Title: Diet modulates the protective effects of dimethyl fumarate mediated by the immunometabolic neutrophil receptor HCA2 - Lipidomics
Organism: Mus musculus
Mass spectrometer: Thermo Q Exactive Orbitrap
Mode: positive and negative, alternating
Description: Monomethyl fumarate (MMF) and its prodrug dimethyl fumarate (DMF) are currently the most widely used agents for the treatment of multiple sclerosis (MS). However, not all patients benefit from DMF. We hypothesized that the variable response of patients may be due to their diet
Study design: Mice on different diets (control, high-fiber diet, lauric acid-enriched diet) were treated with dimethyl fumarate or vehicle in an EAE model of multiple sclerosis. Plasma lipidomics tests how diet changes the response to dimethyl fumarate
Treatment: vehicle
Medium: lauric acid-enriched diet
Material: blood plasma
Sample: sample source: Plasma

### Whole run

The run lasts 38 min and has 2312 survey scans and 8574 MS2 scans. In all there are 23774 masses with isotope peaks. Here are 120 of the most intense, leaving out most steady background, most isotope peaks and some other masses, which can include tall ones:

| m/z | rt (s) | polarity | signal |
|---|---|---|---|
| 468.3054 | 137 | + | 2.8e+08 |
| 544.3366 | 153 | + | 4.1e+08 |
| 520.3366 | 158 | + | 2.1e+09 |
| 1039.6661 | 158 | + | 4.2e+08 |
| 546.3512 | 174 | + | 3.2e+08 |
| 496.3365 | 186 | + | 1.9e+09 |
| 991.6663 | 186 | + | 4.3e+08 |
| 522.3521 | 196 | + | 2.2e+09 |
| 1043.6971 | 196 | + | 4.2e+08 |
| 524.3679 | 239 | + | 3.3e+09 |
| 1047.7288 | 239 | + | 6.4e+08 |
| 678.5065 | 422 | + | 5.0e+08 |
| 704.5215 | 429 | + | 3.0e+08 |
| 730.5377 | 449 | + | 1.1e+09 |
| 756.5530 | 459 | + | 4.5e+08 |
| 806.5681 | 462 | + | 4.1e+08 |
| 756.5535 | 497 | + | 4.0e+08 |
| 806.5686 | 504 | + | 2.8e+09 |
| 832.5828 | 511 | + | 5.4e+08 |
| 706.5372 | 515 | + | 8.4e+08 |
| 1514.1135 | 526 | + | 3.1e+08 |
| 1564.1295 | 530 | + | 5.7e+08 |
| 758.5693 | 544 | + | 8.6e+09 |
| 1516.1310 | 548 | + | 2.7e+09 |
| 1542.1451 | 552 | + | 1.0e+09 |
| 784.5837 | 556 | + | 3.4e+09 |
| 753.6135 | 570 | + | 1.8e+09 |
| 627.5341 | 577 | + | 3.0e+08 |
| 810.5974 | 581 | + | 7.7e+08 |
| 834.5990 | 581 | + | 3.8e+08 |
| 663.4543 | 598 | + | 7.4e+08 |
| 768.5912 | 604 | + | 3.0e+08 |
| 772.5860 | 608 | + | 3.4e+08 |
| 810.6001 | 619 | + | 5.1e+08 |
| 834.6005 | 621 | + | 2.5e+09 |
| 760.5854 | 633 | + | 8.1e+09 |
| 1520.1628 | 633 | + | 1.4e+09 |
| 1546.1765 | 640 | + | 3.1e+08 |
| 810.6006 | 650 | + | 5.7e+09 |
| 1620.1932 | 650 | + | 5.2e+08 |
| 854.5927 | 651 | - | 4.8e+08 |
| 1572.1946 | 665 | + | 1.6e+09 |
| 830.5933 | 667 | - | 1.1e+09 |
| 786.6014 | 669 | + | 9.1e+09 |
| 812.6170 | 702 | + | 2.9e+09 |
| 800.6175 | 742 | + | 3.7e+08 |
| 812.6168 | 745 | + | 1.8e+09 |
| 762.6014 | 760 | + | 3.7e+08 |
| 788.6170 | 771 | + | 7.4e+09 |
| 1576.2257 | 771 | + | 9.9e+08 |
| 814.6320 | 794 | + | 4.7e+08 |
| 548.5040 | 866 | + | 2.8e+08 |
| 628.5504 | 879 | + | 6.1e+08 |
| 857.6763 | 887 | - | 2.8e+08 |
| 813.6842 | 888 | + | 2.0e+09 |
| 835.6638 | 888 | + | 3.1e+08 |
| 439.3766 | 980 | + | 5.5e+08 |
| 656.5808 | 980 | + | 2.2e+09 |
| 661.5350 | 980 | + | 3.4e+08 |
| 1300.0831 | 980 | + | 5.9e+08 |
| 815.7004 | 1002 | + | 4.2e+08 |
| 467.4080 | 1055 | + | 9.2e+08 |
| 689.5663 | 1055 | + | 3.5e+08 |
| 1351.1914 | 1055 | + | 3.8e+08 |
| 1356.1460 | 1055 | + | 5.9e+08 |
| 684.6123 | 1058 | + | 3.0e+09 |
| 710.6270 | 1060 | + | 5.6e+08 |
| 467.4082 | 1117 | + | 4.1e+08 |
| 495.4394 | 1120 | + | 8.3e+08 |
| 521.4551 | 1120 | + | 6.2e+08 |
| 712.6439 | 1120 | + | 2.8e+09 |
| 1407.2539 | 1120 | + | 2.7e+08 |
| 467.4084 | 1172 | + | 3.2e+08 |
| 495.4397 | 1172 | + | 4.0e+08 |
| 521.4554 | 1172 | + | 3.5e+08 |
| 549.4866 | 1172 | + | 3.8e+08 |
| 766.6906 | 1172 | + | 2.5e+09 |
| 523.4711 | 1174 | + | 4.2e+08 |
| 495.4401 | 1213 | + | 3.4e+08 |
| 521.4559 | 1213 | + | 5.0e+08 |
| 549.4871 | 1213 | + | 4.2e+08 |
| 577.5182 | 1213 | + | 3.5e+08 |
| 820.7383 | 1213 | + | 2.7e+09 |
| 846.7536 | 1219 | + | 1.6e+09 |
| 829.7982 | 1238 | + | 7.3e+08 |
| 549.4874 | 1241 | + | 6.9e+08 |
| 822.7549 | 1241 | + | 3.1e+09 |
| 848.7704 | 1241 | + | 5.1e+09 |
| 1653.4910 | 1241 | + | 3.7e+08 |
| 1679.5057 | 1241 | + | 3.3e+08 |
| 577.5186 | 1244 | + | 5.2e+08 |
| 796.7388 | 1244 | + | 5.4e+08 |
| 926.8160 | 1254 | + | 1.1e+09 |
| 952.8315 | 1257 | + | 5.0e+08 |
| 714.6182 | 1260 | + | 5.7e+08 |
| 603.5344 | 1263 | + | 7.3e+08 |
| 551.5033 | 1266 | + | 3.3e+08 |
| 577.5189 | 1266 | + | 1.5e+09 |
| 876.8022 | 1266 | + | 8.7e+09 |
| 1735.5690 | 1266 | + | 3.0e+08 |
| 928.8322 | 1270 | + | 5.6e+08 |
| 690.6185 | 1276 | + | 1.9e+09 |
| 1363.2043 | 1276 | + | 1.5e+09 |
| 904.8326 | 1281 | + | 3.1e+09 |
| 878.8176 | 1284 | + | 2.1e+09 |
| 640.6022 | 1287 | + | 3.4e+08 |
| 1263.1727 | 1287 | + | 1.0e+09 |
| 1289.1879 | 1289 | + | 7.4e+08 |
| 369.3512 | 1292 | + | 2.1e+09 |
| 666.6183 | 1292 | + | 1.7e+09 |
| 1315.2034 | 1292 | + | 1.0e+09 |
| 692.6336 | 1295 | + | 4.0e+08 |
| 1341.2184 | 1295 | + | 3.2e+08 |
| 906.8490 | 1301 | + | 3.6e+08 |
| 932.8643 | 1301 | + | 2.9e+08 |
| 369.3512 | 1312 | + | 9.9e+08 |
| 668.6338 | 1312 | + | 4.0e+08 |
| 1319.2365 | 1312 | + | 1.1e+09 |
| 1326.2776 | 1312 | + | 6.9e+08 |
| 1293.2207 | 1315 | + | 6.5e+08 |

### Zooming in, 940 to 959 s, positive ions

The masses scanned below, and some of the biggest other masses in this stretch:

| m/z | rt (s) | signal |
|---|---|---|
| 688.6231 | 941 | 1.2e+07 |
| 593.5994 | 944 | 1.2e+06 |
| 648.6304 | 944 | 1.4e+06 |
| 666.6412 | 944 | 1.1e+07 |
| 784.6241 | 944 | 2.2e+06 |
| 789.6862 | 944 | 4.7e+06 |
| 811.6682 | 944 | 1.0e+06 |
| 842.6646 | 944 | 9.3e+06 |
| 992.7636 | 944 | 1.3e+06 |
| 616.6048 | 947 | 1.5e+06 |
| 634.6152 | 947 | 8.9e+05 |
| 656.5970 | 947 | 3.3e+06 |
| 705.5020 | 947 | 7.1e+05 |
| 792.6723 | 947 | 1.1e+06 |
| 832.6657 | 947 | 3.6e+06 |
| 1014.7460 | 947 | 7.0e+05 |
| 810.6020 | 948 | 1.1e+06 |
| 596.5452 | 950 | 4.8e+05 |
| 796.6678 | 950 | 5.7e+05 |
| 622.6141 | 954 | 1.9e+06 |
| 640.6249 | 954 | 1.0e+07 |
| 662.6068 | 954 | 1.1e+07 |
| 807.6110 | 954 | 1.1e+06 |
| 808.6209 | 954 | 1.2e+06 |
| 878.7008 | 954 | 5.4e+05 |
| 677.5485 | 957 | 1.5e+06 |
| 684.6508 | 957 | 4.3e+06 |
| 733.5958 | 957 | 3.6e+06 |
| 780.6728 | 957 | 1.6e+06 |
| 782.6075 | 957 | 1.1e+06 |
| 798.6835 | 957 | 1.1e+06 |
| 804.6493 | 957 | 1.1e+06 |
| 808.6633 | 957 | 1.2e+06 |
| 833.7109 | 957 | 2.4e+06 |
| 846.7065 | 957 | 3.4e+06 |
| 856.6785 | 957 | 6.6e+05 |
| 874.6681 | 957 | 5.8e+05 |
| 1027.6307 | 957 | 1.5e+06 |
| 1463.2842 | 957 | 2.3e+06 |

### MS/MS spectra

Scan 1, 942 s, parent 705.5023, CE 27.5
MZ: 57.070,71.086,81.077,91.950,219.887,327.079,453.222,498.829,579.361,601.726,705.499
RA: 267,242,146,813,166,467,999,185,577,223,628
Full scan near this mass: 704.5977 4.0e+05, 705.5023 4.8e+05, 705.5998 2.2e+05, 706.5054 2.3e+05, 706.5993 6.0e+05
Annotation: Small ions: 71.086 C5H11+, 57.070 C4H9+.

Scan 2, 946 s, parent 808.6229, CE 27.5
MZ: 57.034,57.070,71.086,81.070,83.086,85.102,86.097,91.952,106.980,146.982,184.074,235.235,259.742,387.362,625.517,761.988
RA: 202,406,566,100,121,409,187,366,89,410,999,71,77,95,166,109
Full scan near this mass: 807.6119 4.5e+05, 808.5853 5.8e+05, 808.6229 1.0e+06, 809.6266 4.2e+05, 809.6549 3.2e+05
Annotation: Small ions: 86.097 C5H12N+, 85.102 C6H13+, 83.086 C6H11+, 71.086 C5H11+, 57.070 C4H9+, 57.034 C3H5O+.

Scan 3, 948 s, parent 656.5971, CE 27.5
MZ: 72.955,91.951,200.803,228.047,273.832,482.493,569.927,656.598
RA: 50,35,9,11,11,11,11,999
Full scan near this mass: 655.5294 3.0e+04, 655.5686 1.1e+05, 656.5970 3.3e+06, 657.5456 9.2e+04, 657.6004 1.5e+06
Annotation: Likely inorganic or metal-containing ion.

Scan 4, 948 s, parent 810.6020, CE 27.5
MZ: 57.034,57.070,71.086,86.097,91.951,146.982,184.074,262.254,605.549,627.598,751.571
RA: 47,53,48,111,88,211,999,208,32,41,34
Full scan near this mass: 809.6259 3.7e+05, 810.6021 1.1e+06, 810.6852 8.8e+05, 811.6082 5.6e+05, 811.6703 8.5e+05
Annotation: Lipid PC 38:4 (C46H84NO8P, [M+H]+); chains and positions are not fixed.
Fragment ions:
57.034 C3H5O+
57.070 C4H9+
71.086 C5H11+
86.097 C5H12N+
184.074 C5H15NO4P+
262.254 C18H32N+

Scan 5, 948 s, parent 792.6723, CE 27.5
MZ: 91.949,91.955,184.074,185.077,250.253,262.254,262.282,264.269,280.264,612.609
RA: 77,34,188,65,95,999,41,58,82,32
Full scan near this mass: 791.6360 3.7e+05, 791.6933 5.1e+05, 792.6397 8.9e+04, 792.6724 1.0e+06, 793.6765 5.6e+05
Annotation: Likely the lipid HexCer 42:2;O2 (C48H91NO8, [M+H-H2O]+).
Fragment ions:
250.253 C17H32N+
262.254 C18H32N+
264.269 C18H34N+
280.264 C18H34NO+

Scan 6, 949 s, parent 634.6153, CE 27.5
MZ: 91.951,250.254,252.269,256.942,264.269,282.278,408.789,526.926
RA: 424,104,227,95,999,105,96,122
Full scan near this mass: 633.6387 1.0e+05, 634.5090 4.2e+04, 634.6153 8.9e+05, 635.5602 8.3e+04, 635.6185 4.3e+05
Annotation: ceramide; Cer 18:1;O2/23:1; C41H79NO3; [M+H]+. Double-bond positions are not determined.
Fragment ions:
250.254 C17H32N+
252.269 C17H34N+
264.269 C18H34N+
282.278 C18H36NO+

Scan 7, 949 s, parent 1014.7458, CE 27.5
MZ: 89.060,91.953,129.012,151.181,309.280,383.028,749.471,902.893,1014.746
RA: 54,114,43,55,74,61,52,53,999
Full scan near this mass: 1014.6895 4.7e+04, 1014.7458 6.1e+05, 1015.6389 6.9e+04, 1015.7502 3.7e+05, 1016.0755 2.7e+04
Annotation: Best ion formula, uncertain: C54H105NNaO14+. Another ion of the same compound would help confirm this.

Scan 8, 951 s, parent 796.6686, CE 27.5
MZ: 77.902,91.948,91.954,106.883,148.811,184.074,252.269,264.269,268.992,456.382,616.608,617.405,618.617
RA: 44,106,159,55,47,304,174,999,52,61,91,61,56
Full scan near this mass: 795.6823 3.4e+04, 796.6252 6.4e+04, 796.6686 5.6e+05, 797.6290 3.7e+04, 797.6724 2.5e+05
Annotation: Level 3: HexCer 18:1;O2/23:1 | C47H89NO8 | [M+H]+. Double-bond positions are not determined.
Fragment ions:
252.269 C17H34N+
264.269 C18H34N+
616.608 C41H78NO2+
618.617 C41H80NO2+

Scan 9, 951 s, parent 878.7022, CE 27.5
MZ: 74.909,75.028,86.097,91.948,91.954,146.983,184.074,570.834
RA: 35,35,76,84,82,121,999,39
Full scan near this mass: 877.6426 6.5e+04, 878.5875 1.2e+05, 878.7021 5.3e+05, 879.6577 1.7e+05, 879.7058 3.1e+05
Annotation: Likely formula C52H96NO7P ([M+H]+, ion C52H97NO7P+). A better scan would help confirm this.
Fragment ions:
86.097 C5H12N+
184.074 C5H15NO4P+

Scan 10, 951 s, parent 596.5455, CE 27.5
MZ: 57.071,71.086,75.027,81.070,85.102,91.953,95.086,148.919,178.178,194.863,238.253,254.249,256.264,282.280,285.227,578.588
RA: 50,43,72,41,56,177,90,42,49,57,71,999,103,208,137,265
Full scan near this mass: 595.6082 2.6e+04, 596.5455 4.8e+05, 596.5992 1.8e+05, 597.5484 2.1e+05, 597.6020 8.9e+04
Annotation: Small ions: 95.086 C7H11+, 85.102 C6H13+.

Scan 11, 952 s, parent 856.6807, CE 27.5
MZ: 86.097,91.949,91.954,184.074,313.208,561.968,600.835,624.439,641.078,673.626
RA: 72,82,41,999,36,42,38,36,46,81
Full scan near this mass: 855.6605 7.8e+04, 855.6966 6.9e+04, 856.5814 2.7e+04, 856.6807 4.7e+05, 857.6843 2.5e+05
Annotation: Best ion formula, uncertain: C49H95NO8P+.
Fragment ions:
86.097 C5H12N+
184.074 C5H15NO4P+

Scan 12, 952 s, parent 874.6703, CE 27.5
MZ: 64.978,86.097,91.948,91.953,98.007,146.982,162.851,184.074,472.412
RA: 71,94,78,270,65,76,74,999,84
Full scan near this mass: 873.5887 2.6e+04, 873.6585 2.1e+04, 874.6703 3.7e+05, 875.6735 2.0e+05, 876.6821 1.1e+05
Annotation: Likely the lipid PC O-44:7 (C52H92NO7P, [M+H]+).
Fragment ions:
86.097 C5H12N+
184.074 C5H15NO4P+

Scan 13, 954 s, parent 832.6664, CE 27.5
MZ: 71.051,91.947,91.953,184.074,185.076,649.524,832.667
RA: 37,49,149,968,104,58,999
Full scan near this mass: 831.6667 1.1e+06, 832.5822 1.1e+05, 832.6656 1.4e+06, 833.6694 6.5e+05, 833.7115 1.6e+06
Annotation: Likely the lipid PC 39:1 (C47H92NO8P, [M+H]+). What was isolated is the M+2 isotope of that ion.

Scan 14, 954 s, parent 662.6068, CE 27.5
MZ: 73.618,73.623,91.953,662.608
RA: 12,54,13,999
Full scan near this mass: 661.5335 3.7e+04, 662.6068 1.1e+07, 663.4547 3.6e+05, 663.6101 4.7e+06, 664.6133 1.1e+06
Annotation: Composition C40H81NNaO4+; not identified further. Another ion of the same compound would help confirm this.

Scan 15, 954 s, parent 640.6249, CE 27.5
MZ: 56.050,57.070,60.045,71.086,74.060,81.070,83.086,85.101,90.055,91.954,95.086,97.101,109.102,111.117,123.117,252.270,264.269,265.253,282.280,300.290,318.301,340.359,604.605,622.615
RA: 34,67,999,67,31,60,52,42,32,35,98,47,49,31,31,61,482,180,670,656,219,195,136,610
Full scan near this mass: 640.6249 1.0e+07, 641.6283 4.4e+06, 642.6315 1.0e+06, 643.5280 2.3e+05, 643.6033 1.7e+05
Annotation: A weak lead: Cer 40:0;O3, C40H81NO4, [M+H]+.
Fragment ions:
57.070 C4H9+
60.045 C2H6NO+
71.086 C5H11+
81.070 C6H9+
83.086 C6H11+
85.101 C6H13+
95.086 C7H11+
97.101 C7H13+
109.102 C8H13+
252.270 C17H34N+
264.269 C18H34N+
265.253 C18H33O+
282.280 C18H36NO+
300.290 C18H38NO2+
318.301 C18H40NO3+
340.359 C22H46NO+
604.605 C40H78NO2+ (loss of 2 H2O)
622.615 C40H80NO3+ (loss of H2O)

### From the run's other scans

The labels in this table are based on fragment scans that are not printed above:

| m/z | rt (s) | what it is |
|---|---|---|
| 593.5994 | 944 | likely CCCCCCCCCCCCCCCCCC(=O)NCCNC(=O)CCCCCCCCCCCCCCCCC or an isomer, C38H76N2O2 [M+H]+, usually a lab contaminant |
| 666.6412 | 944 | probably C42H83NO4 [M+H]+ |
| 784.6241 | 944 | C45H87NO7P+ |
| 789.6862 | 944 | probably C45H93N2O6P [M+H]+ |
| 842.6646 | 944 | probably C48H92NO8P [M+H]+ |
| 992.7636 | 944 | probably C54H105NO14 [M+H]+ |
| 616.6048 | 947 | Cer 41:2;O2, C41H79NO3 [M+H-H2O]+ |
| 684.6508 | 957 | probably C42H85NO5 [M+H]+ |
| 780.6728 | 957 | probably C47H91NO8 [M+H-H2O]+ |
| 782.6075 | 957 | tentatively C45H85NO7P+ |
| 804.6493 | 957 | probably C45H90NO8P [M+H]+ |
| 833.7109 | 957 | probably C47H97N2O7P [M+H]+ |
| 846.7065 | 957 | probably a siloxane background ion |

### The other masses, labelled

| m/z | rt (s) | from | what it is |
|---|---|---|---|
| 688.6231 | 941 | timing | probably [M+Na]+ of the molecule that gives 666.6412 (C42H83NO4) |
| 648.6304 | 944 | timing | probably [M+H-H2O]+ of the molecule that gives 666.6412 (C42H83NO4) |
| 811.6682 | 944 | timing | probably [M+Na]+ of the molecule that gives 789.6862 (C45H93N2O6P) |
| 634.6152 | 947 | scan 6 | Cer 18:1;O2/23:1, C41H79NO3 [M+H]+ |
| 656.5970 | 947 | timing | probably [M+Na]+ of the molecule that gives 634.6152 (Cer 18:1;O2/23:1) |
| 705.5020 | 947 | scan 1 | unassigned |
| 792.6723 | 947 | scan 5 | likely HexCer 42:2;O2, C48H91NO8 [M+H-H2O]+ |
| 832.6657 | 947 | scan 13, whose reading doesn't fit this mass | unassigned |
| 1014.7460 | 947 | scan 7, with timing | probably [M+Na]+ of the molecule that gives 992.7636 (C54H105NO14) |
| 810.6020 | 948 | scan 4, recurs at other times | PC 38:4, C46H84NO8P [M+H]+ (perhaps background, or a peak's tail) |
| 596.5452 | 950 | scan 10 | unassigned |
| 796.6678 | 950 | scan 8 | HexCer 18:1;O2/23:1, C47H89NO8 [M+H]+ |
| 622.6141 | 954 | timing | probably [M+H-H2O]+ of the molecule that gives 640.6249 (tentatively Cer 40:0;O3) |
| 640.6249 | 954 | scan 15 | tentatively Cer 40:0;O3, C40H81NO4 [M+H]+ |
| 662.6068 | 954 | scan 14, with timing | probably [M+Na]+ of the molecule that gives 640.6249 (tentatively Cer 40:0;O3) |
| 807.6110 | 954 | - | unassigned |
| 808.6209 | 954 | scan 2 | unassigned |
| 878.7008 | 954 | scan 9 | probably C52H96NO7P [M+H]+ |
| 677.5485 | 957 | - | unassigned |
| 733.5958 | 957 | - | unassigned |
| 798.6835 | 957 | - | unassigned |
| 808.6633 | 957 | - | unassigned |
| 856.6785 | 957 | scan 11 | tentatively C49H95NO8P+ |
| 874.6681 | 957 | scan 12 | likely PC O-44:7, C52H92NO7P [M+H]+ |
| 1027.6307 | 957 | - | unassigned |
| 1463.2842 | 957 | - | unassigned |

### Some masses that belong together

- At 944 s, 3 masses probably come from one molecule, C42H83NO4: 666.6412 [M+H]+, 688.6231 [M+Na]+ and 648.6304 [M+H-H2O]+.
- At 944 s, 2 masses probably come from one molecule, C45H93N2O6P: 789.6862 [M+H]+ and 811.6682 [M+Na]+.
- At 944 s, 2 masses probably come from one molecule, C54H105NO14: 992.7636 [M+H]+ and 1014.7460 [M+Na]+.
- At 947 s, 2 masses probably come from one molecule, Cer 18:1;O2/23:1 (C41H79NO3): 634.6152 [M+H]+ and 656.5970 [M+Na]+.
- At 954 s, 3 masses probably come from one molecule, tentatively Cer 40:0;O3 (C40H81NO4): 640.6249 [M+H]+, 662.6068 [M+Na]+ and 622.6141 [M+H-H2O]+.